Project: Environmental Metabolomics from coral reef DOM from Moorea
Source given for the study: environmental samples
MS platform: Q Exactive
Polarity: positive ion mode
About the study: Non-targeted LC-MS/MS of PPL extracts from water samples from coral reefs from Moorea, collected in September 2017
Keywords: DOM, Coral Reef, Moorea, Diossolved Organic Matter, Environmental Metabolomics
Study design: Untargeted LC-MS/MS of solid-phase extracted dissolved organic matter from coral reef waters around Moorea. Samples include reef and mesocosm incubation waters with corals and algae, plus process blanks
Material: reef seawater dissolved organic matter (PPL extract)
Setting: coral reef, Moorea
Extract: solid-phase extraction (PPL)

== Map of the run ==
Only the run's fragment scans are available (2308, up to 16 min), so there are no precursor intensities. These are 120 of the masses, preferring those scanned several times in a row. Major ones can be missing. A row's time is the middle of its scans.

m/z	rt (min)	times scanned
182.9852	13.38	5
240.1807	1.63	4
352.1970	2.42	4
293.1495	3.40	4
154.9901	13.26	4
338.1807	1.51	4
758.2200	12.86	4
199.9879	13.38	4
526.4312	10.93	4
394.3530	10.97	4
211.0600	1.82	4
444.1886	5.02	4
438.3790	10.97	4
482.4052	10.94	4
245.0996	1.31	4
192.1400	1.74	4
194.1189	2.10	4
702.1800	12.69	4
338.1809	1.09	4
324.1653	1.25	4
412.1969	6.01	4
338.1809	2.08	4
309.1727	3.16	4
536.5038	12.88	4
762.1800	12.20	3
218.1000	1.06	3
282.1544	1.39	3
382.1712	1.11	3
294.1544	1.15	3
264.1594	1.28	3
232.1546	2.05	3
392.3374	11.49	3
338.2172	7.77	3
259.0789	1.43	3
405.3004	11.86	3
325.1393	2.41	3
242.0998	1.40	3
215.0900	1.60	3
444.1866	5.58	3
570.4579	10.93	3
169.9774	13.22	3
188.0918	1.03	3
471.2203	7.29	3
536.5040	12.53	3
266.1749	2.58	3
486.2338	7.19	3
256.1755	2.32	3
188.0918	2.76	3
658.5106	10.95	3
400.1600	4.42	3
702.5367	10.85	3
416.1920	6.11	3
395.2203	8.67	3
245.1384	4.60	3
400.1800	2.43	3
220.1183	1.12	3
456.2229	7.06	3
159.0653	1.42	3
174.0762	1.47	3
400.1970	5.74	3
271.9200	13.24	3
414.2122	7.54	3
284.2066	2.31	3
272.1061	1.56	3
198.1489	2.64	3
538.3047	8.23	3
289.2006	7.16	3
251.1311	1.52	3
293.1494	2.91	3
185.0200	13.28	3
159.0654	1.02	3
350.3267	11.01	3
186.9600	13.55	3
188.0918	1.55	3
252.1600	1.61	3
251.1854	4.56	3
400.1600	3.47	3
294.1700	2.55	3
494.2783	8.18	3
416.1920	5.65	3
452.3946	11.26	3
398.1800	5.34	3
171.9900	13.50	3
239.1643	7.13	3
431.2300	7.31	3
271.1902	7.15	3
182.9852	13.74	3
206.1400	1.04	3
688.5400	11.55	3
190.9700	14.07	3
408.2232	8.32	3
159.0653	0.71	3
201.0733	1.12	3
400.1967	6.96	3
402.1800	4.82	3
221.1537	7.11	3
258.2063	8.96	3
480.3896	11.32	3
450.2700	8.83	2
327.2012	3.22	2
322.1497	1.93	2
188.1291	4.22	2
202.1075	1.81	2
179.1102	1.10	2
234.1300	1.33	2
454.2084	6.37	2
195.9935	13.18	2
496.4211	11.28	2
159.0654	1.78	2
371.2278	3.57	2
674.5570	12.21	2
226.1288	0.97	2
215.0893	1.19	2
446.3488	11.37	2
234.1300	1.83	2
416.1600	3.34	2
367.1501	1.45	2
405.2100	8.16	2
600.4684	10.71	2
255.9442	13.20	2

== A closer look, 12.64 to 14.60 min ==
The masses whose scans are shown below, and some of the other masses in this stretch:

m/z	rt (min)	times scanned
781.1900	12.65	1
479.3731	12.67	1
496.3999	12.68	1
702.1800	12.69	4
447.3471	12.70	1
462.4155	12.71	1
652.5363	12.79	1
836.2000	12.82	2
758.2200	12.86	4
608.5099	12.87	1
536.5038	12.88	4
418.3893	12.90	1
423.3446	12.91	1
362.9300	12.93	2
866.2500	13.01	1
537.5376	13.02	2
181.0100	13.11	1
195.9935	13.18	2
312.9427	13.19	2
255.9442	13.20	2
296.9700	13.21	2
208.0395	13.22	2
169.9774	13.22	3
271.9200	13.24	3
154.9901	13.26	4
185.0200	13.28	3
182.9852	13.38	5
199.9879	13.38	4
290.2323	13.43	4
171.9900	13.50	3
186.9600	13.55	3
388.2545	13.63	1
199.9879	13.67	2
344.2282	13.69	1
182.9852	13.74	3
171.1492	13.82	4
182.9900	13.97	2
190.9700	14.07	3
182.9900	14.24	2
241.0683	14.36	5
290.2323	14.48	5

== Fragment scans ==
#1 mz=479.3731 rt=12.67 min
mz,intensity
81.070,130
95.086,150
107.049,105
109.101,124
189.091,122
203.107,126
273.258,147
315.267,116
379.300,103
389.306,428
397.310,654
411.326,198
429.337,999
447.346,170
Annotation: Ion formula C29H51O5+; adduct and structure open. Confidence 1.00.
Peak assignments:
  447.346 C28H47O4+ loss of CH4O
  429.337 C28H45O3+
  411.326 C28H43O2+
  397.310 C27H41O2+
  389.306 C25H41O3+ loss of C4H10O2
  379.300 C27H39O+
  315.267 C22H35O+
  273.258 C20H33+
  203.107 C13H15O2+
  189.091 C12H13O2+
  109.101 C8H13+
  107.049 C7H7O+
  95.086 C7H11+
  81.070 C6H9+

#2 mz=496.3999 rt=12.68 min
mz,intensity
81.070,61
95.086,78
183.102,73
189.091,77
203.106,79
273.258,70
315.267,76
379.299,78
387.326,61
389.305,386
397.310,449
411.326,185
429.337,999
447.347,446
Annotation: Likely formula C29H50O5 ([M+NH4]+, ion C29H54NO5+). Confidence 0.99.
Peak assignments:
  447.347 C28H47O4+
  429.337 C28H45O3+
  411.326 C28H43O2+
  397.310 C27H41O2+
  387.326 C26H43O2+
  379.299 C27H39O+
  273.258 C20H33+
  203.106 C13H15O2+
  189.091 C12H13O2+
  183.102 C10H15O3+
  95.086 C7H11+
  81.070 C6H9+

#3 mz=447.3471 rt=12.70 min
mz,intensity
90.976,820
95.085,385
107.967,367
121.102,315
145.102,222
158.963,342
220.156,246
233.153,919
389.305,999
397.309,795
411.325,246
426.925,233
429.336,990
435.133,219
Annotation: Ion formula C28H47O4+; adduct and structure open. Confidence 0.97.
Peak assignments:
  429.336 C28H45O3+ loss of H2O
  411.325 C28H43O2+ loss of 2 H2O
  397.309 C27H41O2+
  389.305 C25H41O3+ loss of C3H6O
  233.153 C15H21O2+
  145.102 C11H13+
  121.102 C9H13+
  95.085 C7H11+

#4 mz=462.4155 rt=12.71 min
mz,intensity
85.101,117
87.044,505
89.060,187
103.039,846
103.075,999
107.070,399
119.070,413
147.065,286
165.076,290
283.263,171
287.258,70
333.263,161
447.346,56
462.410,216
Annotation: Likely formula C26H52O5 ([M+NH4]+, ion C26H56NO5+). Confidence 0.83.
Peak assignments:
  462.410 precursor
  333.263 C18H37O5+
  287.258 C17H35O3+
  165.076 C6H13O5+
  147.065 C6H11O4+
  119.070 C5H11O3+
  107.070 C4H11O3+
  103.075 C5H11O2+
  103.039 C4H7O3+
  87.044 C4H7O2+
  85.101 C6H13+

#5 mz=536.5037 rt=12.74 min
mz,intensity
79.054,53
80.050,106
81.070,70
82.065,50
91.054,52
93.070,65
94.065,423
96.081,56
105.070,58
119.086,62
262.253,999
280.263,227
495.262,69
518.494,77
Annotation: Likely formula C34H65NO3 ([M+H]+, ion C34H66NO3+). Confidence 0.99.
Peak assignments:
  518.494 C34H64NO2+ loss of H2O
  280.263 C18H34NO+
  262.253 C18H32N+
  119.086 C9H11+
  105.070 C8H9+
  96.081 C6H10N+
  94.065 C6H8N+
  93.070 C7H9+
  91.054 C7H7+
  82.065 C5H8N+
  81.070 C6H9+
  80.050 C5H6N+
  79.054 C6H7+

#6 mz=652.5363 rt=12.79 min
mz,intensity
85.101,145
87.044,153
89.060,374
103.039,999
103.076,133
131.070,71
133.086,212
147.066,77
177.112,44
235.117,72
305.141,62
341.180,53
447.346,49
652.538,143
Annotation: Formula candidates: C35H74NO9+ 0.38. Fragments with one fitting formula: 133.086 C6H13O3+, 131.070 C6H11O3+, 103.076 C5H11O2+, 103.039 C4H7O3+, 89.060 C4H9O2+, 87.044 C4H7O2+, 85.101 C6H13+. Often a marker: 133.086 (polyethylene glycol unit), 89.060 (polyethylene glycol unit); isomers are possible.

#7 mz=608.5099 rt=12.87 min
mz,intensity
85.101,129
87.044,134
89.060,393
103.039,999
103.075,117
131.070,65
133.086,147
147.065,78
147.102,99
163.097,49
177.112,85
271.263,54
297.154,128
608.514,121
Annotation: Likely formula C33H66O8 ([M+NH4]+, ion C33H70NO8+). Confidence 0.99.
Peak assignments:
  608.514 precursor
  297.154 C12H25O8+
  271.263 C17H35O2+
  163.097 C7H15O4+
  147.102 C7H15O3+
  147.065 C6H11O4+
  131.070 C6H11O3+
  103.075 C5H11O2+
  103.039 C4H7O3+
  87.044 C4H7O2+
  85.101 C6H13+

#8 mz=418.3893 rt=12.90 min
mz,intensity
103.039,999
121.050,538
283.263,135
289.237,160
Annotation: Tentative composition C24H52NO4+. Confidence 0.89.
Peak assignments:
  289.237 C16H33O4+
  121.050 C4H9O4+
  103.039 C4H7O3+
Possible structures for C24H48O4 [M+NH4]+ (probability):
  tert-butyl 2-(2-hexadecoxyethoxy)acetate, CCCCCCCCCCCCCCCCOCCOCC(=O)OC(C)(C)C (0.08)
  2-ethoxy-3-octadecoxybutanoic acid, CCCCCCCCCCCCCCCCCCOC(C)C(OCC)C(=O)O (0.03)
  something else (0.89)

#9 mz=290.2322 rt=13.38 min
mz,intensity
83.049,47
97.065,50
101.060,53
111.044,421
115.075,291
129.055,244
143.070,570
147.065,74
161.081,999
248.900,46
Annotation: Likely formula C15H28O4 ([M+NH4]+, ion C15H32NO4+). Confidence 0.96.
Peak assignments:
  161.081 C7H13O4+
  147.065 C6H11O4+
  143.070 C7H11O3+
  129.055 C6H9O3+
  115.075 C6H11O2+
  111.044 C6H7O2+
  101.060 C5H9O2+
  97.065 C6H9O+
  83.049 C5H7O+

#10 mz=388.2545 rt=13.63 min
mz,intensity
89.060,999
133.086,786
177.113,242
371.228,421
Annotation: Best structure, with high confidence: Octaethylene glycol, OCCOCCOCCOCCOCCOCCOCCOCCO (C16H34O9, [M+NH4]+). Confidence 0.92. Class: Organooxygen compounds.
Peak assignments:
  371.228 C16H35O9+ loss of NH3
  177.113 C8H17O4+ from *CCOCCOCCOCCO
  133.086 C6H13O3+ from *CCOCCOCCO
  89.060 C4H9O2+ from *CCOCCO
Possible structures for C16H34O9 [M+NH4]+ (probability):
  Octaethylene glycol, OCCOCCOCCOCCOCCOCCOCCOCCO (0.92)
  something else (0.08)

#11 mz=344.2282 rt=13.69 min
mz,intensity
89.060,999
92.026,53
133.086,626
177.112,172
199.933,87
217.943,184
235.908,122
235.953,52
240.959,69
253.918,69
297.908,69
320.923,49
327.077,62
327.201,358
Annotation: Best structure, with high confidence: heptaethylene glycol, OCCOCCOCCOCCOCCOCCOCCO (C14H30O8, [M+NH4]+). Confidence 0.91. Class: Organooxygen compounds.
Peak assignments:
  327.201 C14H31O8+ loss of NH3
  177.112 C8H17O4+ from *CCOCCOCCOCCO
  133.086 C6H13O3+ from *CCOCCOCCO
  89.060 C4H9O2+ from *CCOCCO
Possible structures for C14H30O8 [M+NH4]+ (probability):
  heptaethylene glycol, OCCOCCOCCOCCOCCOCCOCCO (0.91)
  something else (0.09)

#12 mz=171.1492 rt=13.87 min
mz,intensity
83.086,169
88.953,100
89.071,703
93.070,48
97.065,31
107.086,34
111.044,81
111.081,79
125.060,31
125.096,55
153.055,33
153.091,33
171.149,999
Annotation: Likely formula C9H18N2O ([M+H]+, ion C9H19N2O+). Confidence 0.96.
Peak assignments:
  171.149 precursor
  125.096 C8H13O+ loss of CH6N2
  111.081 C7H11O+ loss of C2H8N2
  107.086 C8H11+
  97.065 C6H9O+ loss of C3H10N2
  93.070 C7H9+
  89.071 C3H9N2O+ loss of C6H10
  83.086 C6H11+ loss of C3H8N2O

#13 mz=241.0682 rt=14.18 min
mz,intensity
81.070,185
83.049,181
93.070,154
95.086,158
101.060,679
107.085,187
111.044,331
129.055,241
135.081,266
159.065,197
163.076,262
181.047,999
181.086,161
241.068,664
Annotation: Likely formula C9H14O6 ([M+Na]+, ion C9H14NaO6+). Confidence 0.96.
Peak assignments:
  241.068 precursor
  181.047 C7H10NaO4+ loss of C2H4O2
  159.065 C7H11O4+ loss of C2H3NaO2
  129.055 C6H9O3+
  111.044 C6H7O2+
  101.060 C5H9O2+
  95.086 C7H11+
  93.070 C7H9+
  83.049 C5H7O+
  81.070 C6H9+

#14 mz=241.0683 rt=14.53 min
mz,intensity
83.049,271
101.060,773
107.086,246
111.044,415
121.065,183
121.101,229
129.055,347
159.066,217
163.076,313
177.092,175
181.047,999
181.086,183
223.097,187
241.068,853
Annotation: Likely formula C9H14O6 ([M+Na]+, ion C9H14NaO6+). Confidence 0.96.
Peak assignments:
  241.068 precursor
  181.047 C7H10NaO4+ loss of C2H4O2
  159.066 C7H11O4+ loss of C2H3NaO2
  129.055 C6H9O3+
  121.065 C8H9O+
  111.044 C6H7O2+
  101.060 C5H9O2+
  83.049 C5H7O+

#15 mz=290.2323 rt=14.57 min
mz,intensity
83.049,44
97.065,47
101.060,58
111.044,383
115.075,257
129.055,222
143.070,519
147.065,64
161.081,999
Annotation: Likely formula C15H28O4 ([M+NH4]+, ion C15H32NO4+). Confidence 0.96.
Peak assignments:
  161.081 C7H13O4+
  147.065 C6H11O4+
  143.070 C7H11O3+
  129.055 C6H9O3+
  115.075 C6H11O2+
  111.044 C6H7O2+
  101.060 C5H9O2+
  97.065 C6H9O+
  83.049 C5H7O+

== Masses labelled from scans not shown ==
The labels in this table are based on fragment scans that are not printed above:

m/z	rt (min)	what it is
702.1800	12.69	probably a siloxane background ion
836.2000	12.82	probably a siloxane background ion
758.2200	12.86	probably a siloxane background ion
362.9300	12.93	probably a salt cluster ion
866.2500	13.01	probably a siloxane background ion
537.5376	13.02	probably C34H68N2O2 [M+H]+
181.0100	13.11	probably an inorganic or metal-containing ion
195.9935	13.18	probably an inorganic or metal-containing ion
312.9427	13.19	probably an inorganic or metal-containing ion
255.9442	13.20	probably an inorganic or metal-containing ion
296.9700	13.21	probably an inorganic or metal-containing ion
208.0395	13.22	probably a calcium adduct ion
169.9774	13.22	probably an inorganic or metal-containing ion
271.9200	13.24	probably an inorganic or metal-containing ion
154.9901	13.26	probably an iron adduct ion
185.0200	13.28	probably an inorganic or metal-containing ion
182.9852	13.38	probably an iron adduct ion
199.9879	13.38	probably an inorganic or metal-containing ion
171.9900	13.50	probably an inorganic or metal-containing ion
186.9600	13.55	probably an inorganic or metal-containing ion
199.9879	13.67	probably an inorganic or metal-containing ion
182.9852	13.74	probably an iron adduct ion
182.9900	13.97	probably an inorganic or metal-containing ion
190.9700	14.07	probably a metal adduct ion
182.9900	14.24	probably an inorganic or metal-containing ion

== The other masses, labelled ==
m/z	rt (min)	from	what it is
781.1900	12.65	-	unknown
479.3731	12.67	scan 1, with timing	probably [M+H]+ of the molecule that gives 496.3999 (C29H50O5)
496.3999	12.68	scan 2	probably C29H50O5 [M+NH4]+
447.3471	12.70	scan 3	C28H47O4+
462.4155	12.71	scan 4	probably C26H52O5 [M+NH4]+
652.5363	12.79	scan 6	unknown
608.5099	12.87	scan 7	probably C33H66O8 [M+NH4]+
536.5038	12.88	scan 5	probably C34H65NO3 [M+H]+
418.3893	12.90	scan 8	tentatively C24H52NO4+
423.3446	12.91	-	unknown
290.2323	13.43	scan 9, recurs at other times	probably C15H28O4 [M+NH4]+ (perhaps background, or a peak's tail)
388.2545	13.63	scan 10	Octaethylene glycol, C16H34O9 [M+NH4]+, usually a lab contaminant
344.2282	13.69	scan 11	heptaethylene glycol, C14H30O8 [M+NH4]+, usually a lab contaminant
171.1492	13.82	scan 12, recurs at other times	probably C9H18N2O [M+H]+ (perhaps background, or a peak's tail)
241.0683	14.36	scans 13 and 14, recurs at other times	probably C9H14O6 [M+Na]+ (perhaps background, or a peak's tail)
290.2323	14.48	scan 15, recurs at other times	probably C15H28O4 [M+NH4]+ (perhaps background, or a peak's tail)

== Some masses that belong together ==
- At 12.68 min, 2 masses probably come from one molecule, C29H50O5: 496.3999 [M+NH4]+ and 479.3731 [M+H]+.